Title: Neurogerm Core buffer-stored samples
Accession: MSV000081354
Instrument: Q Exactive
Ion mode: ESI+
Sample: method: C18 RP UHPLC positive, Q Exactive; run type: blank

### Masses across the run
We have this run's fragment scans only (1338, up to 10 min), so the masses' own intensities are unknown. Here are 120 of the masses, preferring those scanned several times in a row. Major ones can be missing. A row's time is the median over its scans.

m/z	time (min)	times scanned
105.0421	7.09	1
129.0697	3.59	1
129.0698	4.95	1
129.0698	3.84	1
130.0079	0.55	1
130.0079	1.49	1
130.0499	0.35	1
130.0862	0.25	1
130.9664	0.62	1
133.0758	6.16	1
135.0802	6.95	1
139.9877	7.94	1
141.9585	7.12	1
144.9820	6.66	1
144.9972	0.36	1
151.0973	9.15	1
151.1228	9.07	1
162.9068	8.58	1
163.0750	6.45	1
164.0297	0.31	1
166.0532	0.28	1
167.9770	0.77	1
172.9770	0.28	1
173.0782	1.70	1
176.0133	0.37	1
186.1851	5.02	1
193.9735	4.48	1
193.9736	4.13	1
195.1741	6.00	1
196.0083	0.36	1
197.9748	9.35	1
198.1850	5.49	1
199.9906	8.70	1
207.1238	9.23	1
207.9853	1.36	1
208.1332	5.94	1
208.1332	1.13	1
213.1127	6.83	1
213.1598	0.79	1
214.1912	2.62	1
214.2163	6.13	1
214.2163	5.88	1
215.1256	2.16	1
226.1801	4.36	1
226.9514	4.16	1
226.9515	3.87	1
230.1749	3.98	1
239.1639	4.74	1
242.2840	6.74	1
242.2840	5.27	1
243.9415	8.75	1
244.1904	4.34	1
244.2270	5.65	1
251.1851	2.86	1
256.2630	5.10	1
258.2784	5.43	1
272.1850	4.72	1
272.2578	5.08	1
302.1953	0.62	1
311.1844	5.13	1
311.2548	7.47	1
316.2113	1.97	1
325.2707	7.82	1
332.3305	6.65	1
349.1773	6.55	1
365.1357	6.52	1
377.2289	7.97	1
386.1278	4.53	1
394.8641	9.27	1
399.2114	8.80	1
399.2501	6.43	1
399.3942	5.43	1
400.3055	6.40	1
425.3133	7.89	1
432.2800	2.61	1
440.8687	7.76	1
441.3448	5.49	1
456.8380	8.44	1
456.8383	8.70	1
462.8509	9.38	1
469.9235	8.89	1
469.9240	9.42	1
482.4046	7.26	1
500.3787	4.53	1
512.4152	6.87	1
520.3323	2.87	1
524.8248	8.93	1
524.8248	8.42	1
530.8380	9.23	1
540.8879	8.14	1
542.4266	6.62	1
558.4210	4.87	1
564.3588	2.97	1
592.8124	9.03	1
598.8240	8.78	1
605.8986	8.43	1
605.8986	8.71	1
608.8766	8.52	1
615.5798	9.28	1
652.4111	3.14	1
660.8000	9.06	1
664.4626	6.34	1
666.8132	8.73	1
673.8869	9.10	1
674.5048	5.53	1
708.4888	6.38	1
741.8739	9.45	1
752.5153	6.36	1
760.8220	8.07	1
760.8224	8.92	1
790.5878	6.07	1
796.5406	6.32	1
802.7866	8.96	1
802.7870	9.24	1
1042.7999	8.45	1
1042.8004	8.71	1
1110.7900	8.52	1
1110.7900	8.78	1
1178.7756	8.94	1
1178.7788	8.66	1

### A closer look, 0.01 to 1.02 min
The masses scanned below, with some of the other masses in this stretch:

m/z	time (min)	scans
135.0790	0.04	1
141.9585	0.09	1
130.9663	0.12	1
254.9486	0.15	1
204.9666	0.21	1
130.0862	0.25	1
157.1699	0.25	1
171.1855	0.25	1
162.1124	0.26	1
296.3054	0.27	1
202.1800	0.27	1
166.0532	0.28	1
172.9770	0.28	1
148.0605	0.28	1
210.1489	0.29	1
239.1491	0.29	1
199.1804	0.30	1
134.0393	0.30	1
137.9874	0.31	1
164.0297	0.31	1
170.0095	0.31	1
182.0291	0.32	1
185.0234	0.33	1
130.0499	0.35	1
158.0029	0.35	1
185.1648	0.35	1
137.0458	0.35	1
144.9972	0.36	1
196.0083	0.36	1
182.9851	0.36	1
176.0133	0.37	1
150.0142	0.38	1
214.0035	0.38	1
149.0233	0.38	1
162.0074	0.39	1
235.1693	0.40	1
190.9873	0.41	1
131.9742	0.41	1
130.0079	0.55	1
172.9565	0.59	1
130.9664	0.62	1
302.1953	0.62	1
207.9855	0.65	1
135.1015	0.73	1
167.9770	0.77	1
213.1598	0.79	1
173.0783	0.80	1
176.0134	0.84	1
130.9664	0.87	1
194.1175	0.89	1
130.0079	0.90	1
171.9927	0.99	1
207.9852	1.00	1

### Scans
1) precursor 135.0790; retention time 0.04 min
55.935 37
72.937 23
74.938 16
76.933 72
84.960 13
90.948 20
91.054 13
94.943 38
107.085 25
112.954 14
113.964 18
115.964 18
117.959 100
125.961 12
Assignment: Reads as inorganic or metal-containing ion.

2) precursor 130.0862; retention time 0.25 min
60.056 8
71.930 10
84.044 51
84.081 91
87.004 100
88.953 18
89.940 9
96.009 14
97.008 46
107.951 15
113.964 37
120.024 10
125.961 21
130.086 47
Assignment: Likely formula C6H11NO2 ([M+H]+, ion C6H12NO2+). Much of the strong signal is not assigned to this ion.

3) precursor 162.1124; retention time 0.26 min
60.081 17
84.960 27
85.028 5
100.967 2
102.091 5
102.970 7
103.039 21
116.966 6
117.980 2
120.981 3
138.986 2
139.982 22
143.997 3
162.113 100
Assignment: Composition C7H16NO3+; not identified further.

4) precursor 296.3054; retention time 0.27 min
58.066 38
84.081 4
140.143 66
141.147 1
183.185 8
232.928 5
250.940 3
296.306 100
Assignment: Best ion formula, uncertain: C18H38N3+.
Peak formulas, by exact mass:
  58.066 C3H8N+
  84.081 C5H10N+
  140.143 C9H18N+ loss of C9H20N2
  183.185 C11H23N2+ loss of C7H15N
  296.306 C18H38N3+ precursor

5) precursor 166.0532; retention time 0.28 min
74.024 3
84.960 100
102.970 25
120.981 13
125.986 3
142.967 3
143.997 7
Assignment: Best ion formula, uncertain: C5H12NO3S+. The call may need more than this one scan. Much of the strong signal is not assigned to this ion.

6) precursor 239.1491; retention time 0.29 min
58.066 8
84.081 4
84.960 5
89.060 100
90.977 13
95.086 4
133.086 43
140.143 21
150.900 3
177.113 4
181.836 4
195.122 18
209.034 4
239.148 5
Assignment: [M+H]+ of C10H22O6; probably pentaethylene glycol, OCCOCCOCCOCCOCCO or a near isomer.
Peak formulas, by exact mass:
  89.060 C4H9O2+ loss of C6H14O4
  95.086 C7H11+
  133.086 C6H13O3+ loss of C4H10O3
  195.122 C8H19O5+ loss of C2H4O
  239.148 C10H23O6+ precursor
Candidates for C10H22O6 [M+H]+, with the chance of each:
  pentaethylene glycol, OCCOCCOCCOCCOCCO (0.44)
  none of these (0.56)

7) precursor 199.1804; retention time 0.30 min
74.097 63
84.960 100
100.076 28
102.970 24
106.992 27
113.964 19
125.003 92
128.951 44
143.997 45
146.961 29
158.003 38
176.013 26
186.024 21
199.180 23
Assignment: Best ion formula, uncertain: C11H23N2O+. A better scan would help confirm this. Much of the strong signal is not assigned to this ion.

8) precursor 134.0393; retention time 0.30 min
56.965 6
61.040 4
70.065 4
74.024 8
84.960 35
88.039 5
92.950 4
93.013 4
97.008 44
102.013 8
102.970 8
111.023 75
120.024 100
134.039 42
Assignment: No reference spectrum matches. No formula scored well.

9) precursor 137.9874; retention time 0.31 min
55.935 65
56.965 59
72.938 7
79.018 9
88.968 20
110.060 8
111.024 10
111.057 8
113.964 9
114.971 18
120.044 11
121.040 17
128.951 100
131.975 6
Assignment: Reads as inorganic or metal-containing ion.

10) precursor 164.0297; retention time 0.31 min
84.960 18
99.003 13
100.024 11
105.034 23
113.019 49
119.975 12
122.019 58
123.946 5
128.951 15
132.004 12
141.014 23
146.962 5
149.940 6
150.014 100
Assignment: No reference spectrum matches. No formula scored well. Mass differences fit CH4O to 132.004, C2H2O to 122.019.

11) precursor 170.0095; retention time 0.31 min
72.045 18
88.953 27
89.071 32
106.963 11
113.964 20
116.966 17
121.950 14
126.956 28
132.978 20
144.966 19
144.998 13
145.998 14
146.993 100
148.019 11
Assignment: Reads as inorganic or metal-containing ion.

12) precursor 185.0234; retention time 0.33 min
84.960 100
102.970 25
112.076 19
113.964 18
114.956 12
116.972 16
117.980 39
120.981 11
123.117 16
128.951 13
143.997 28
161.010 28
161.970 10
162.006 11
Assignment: Reads as inorganic or metal-containing ion.

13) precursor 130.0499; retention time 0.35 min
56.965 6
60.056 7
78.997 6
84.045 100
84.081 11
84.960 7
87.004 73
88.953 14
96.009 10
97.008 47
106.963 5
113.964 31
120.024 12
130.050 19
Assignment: Likely formula C5H7NO3 ([M+H]+, ion C5H8NO3+). Much of the strong signal is not assigned to this ion.

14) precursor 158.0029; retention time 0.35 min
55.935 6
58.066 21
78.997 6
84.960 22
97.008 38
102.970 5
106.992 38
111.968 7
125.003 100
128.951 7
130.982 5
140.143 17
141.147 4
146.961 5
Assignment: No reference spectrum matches. No formula scored well.

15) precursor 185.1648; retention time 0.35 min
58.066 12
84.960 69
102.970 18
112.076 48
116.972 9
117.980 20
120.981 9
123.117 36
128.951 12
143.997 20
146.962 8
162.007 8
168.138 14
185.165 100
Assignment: Composition C10H21N2O+; not identified further.

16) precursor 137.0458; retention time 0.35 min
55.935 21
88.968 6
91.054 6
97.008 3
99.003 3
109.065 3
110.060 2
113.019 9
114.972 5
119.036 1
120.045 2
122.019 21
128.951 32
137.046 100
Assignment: Likely formula C5H4N4O ([M+H]+, ion C5H5N4O+).

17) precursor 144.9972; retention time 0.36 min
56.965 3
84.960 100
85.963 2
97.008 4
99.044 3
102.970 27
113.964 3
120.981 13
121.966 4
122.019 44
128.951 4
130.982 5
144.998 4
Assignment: Reads as inorganic or metal-containing ion.

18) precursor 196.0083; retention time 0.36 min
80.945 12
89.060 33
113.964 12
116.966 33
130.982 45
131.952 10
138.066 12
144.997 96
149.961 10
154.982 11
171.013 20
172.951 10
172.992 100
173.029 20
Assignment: Reads as inorganic or metal-containing ion.

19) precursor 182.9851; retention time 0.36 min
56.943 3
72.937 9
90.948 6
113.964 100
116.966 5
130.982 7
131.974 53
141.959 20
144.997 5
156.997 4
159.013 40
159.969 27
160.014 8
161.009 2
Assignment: Reads as inorganic or metal-containing ion.

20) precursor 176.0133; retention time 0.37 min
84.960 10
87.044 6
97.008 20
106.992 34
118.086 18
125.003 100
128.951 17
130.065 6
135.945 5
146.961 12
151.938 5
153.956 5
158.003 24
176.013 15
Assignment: Reads as inorganic or metal-containing ion. A better scan would help confirm this.

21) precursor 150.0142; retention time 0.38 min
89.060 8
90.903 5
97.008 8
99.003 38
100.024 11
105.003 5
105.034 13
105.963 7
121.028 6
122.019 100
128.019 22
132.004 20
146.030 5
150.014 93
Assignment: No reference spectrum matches. No formula scored well. Mass differences fit H2O to 132.004, CO to 122.019.

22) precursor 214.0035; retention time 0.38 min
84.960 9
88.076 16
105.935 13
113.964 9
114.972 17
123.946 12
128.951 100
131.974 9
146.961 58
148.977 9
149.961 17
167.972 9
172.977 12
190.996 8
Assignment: Reads as inorganic or metal-containing ion.

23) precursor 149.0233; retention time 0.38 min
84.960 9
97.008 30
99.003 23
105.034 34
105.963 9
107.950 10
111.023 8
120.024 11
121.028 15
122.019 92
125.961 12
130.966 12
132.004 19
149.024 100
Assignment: Best ion formula, uncertain: C8H5O3+. A better scan would help confirm this.

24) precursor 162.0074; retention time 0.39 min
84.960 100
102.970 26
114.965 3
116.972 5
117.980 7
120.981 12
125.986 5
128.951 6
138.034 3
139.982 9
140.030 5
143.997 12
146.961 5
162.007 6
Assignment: Reads as inorganic or metal-containing ion.

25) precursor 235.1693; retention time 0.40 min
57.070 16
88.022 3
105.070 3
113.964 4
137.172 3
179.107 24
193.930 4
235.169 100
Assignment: Likely 3,5-Ditert-butyl-4-hydroxybenzaldehyde, CC(C)(C)c1cc(C=O)cc(C(C)(C)C)c1O (C15H22O2, [M+H]+).
Peak formulas, by exact mass:
  57.070 C4H9+ loss of C11H14O2
  105.070 C8H9+ loss of C7H14O2
  179.107 C11H15O2+ loss of C4H8
  235.169 C15H23O2+ precursor
Candidates for C15H22O2 [M+H]+, with the chance of each:
  3,5-Ditert-butyl-4-hydroxybenzaldehyde, CC(C)(C)c1cc(C=O)cc(C(C)(C)C)c1O (0.77)
  3,5-Di-tert-butylsalicylaldehyde, CC(C)(C)c1cc(C=O)c(O)c(C(C)(C)C)c1 (0.09)
  none of these (0.14)

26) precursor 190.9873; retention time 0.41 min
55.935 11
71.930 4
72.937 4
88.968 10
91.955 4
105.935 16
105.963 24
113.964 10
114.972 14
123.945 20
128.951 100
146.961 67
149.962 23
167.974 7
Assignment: Reads as inorganic or metal-containing ion.

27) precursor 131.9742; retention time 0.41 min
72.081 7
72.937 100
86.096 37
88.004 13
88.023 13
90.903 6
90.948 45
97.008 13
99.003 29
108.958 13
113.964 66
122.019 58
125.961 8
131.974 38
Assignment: Likely iron adduct ion: FeC2H6NO2+.

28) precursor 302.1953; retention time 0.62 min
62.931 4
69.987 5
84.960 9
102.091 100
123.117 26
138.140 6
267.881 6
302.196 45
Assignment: [M+H]+ of C15H27NO5; best candidate, uncertain: CC1(C)CC(OC(=O)CCC(=O)O)CC(C)(C)N1CCO.
Peak formulas, by exact mass:
  102.091 C5H12NO+
  123.117 C9H15+ loss of C6H13NO5
  302.196 C15H28NO5+ precursor
Candidates for C15H27NO5 [M+H]+, with the chance of each:
  CC1(C)CC(OC(=O)CCC(=O)O)CC(C)(C)N1CCO (0.62)
  CC1(C)CC(O)CC(C)(C)N1CCOC(=O)CCC(=O)O (0.05)
  CCON1C(C)(C)CC(OC(=O)CCC(=O)O)CC1(C)C (0.04)
  CC(O)N1C(C)(C)CC(OC(=O)CCC(=O)O)CC1(C)C (0.03)
  none of these (0.26)

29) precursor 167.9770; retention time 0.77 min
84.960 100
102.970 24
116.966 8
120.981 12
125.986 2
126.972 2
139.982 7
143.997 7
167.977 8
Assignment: Reads as inorganic or metal-containing ion.

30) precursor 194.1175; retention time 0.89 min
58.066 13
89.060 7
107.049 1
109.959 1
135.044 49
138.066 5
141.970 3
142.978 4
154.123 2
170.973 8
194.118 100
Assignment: [M]+ of C11H16NO2; best candidate, uncertain: (4-carboxyphenyl)methyl-trimethylazanium, C[N+](C)(C)Cc1ccc(C(=O)O)cc1.
Peak formulas, by exact mass:
  58.066 C3H8N+ loss of C8H8O2
  135.044 C8H7O2+ loss of C3H9N
  194.118 C11H16NO2+ precursor
Candidates for C11H16NO2 [M]+, with the chance of each:
  (4-carboxyphenyl)methyl-trimethylazanium, C[N+](C)(C)Cc1ccc(C(=O)O)cc1 (0.54)
  (3-carboxyphenyl)methyl-trimethylazanium, C[N+](C)(C)Cc1cccc(C(=O)O)c1 (0.06)
  none of these (0.40)

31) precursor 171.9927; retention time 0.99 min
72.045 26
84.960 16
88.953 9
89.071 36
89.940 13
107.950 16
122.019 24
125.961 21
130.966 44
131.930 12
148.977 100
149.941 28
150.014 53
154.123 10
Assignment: Reads as inorganic or metal-containing ion.

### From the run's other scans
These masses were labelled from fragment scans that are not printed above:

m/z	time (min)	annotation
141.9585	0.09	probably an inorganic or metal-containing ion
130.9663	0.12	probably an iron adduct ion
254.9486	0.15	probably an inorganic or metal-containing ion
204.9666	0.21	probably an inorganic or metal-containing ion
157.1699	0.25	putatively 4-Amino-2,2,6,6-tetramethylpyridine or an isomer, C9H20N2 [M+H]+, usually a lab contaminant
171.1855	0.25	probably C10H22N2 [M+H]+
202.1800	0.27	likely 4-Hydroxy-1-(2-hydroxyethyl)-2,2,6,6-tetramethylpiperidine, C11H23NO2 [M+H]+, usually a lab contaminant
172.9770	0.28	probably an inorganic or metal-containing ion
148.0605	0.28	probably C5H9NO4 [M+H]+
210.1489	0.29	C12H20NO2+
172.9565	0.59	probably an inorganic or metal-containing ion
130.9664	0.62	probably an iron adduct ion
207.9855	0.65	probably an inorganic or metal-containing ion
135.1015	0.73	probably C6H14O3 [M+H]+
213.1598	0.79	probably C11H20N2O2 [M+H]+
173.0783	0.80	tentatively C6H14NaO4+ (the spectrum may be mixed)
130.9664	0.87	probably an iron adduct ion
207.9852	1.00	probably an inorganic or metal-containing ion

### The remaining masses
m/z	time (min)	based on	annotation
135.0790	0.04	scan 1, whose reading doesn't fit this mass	unlabelled
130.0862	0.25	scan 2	probably C6H11NO2 [M+H]+ (the spectrum may be mixed)
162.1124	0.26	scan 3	probably C7H16NO3+
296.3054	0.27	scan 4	tentatively C18H38N3+
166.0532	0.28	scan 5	tentatively C5H12NO3S+ (the spectrum may be mixed)
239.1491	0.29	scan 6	likely pentaethylene glycol or an isomer, C10H22O6 [M+H]+, usually a lab contaminant
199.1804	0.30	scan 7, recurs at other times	tentatively C11H23N2O+ (the spectrum may be mixed) (perhaps background, or a peak's tail)
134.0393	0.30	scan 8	unlabelled
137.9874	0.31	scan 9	probably an inorganic or metal-containing ion
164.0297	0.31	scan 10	unlabelled
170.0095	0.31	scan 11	probably an inorganic or metal-containing ion
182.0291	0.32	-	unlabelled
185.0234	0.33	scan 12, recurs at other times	probably an inorganic or metal-containing ion (perhaps background, or a peak's tail)
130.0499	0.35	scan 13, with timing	probably [M+H-H2O]+ of the molecule that gives 148.0605 (C5H9NO4)
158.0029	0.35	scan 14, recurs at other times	unlabelled (perhaps background, or a peak's tail)
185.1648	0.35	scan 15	probably C10H21N2O+
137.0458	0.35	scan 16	probably C5H4N4O [M+H]+
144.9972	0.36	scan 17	probably an inorganic or metal-containing ion
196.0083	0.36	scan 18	probably an inorganic or metal-containing ion
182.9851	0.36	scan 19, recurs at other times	probably an inorganic or metal-containing ion (perhaps background, or a peak's tail)
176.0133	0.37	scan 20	probably an inorganic or metal-containing ion
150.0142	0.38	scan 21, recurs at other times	unlabelled (perhaps background, or a peak's tail)
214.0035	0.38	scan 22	probably an inorganic or metal-containing ion
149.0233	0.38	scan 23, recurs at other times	tentatively C8H5O3+ (perhaps background, or a peak's tail)
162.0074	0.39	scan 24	probably an inorganic or metal-containing ion
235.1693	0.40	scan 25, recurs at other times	likely 3,5-Ditert-butyl-4-hydroxybenzaldehyde, C15H22O2 [M+H]+, usually a lab contaminant (perhaps background, or a peak's tail)
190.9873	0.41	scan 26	probably an inorganic or metal-containing ion
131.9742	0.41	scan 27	probably an iron adduct ion
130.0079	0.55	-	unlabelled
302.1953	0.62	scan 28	tentatively CC1(C)CC(OC(=O)CCC(=O)O)CC(C)(C)N1CCO, C15H27NO5 [M+H]+, usually a lab contaminant
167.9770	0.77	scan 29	probably an inorganic or metal-containing ion
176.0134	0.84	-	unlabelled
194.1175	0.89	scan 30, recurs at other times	tentatively (4-carboxyphenyl)methyl-trimethylazanium, C11H16NO2 [M]+, usually a lab contaminant (perhaps background, or a peak's tail)
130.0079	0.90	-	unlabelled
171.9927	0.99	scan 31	probably an inorganic or metal-containing ion

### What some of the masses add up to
- At 0.28 min, 2 masses probably come from one molecule, C5H9NO4: 148.0605 [M+H]+ and 130.0499 [M+H-H2O]+.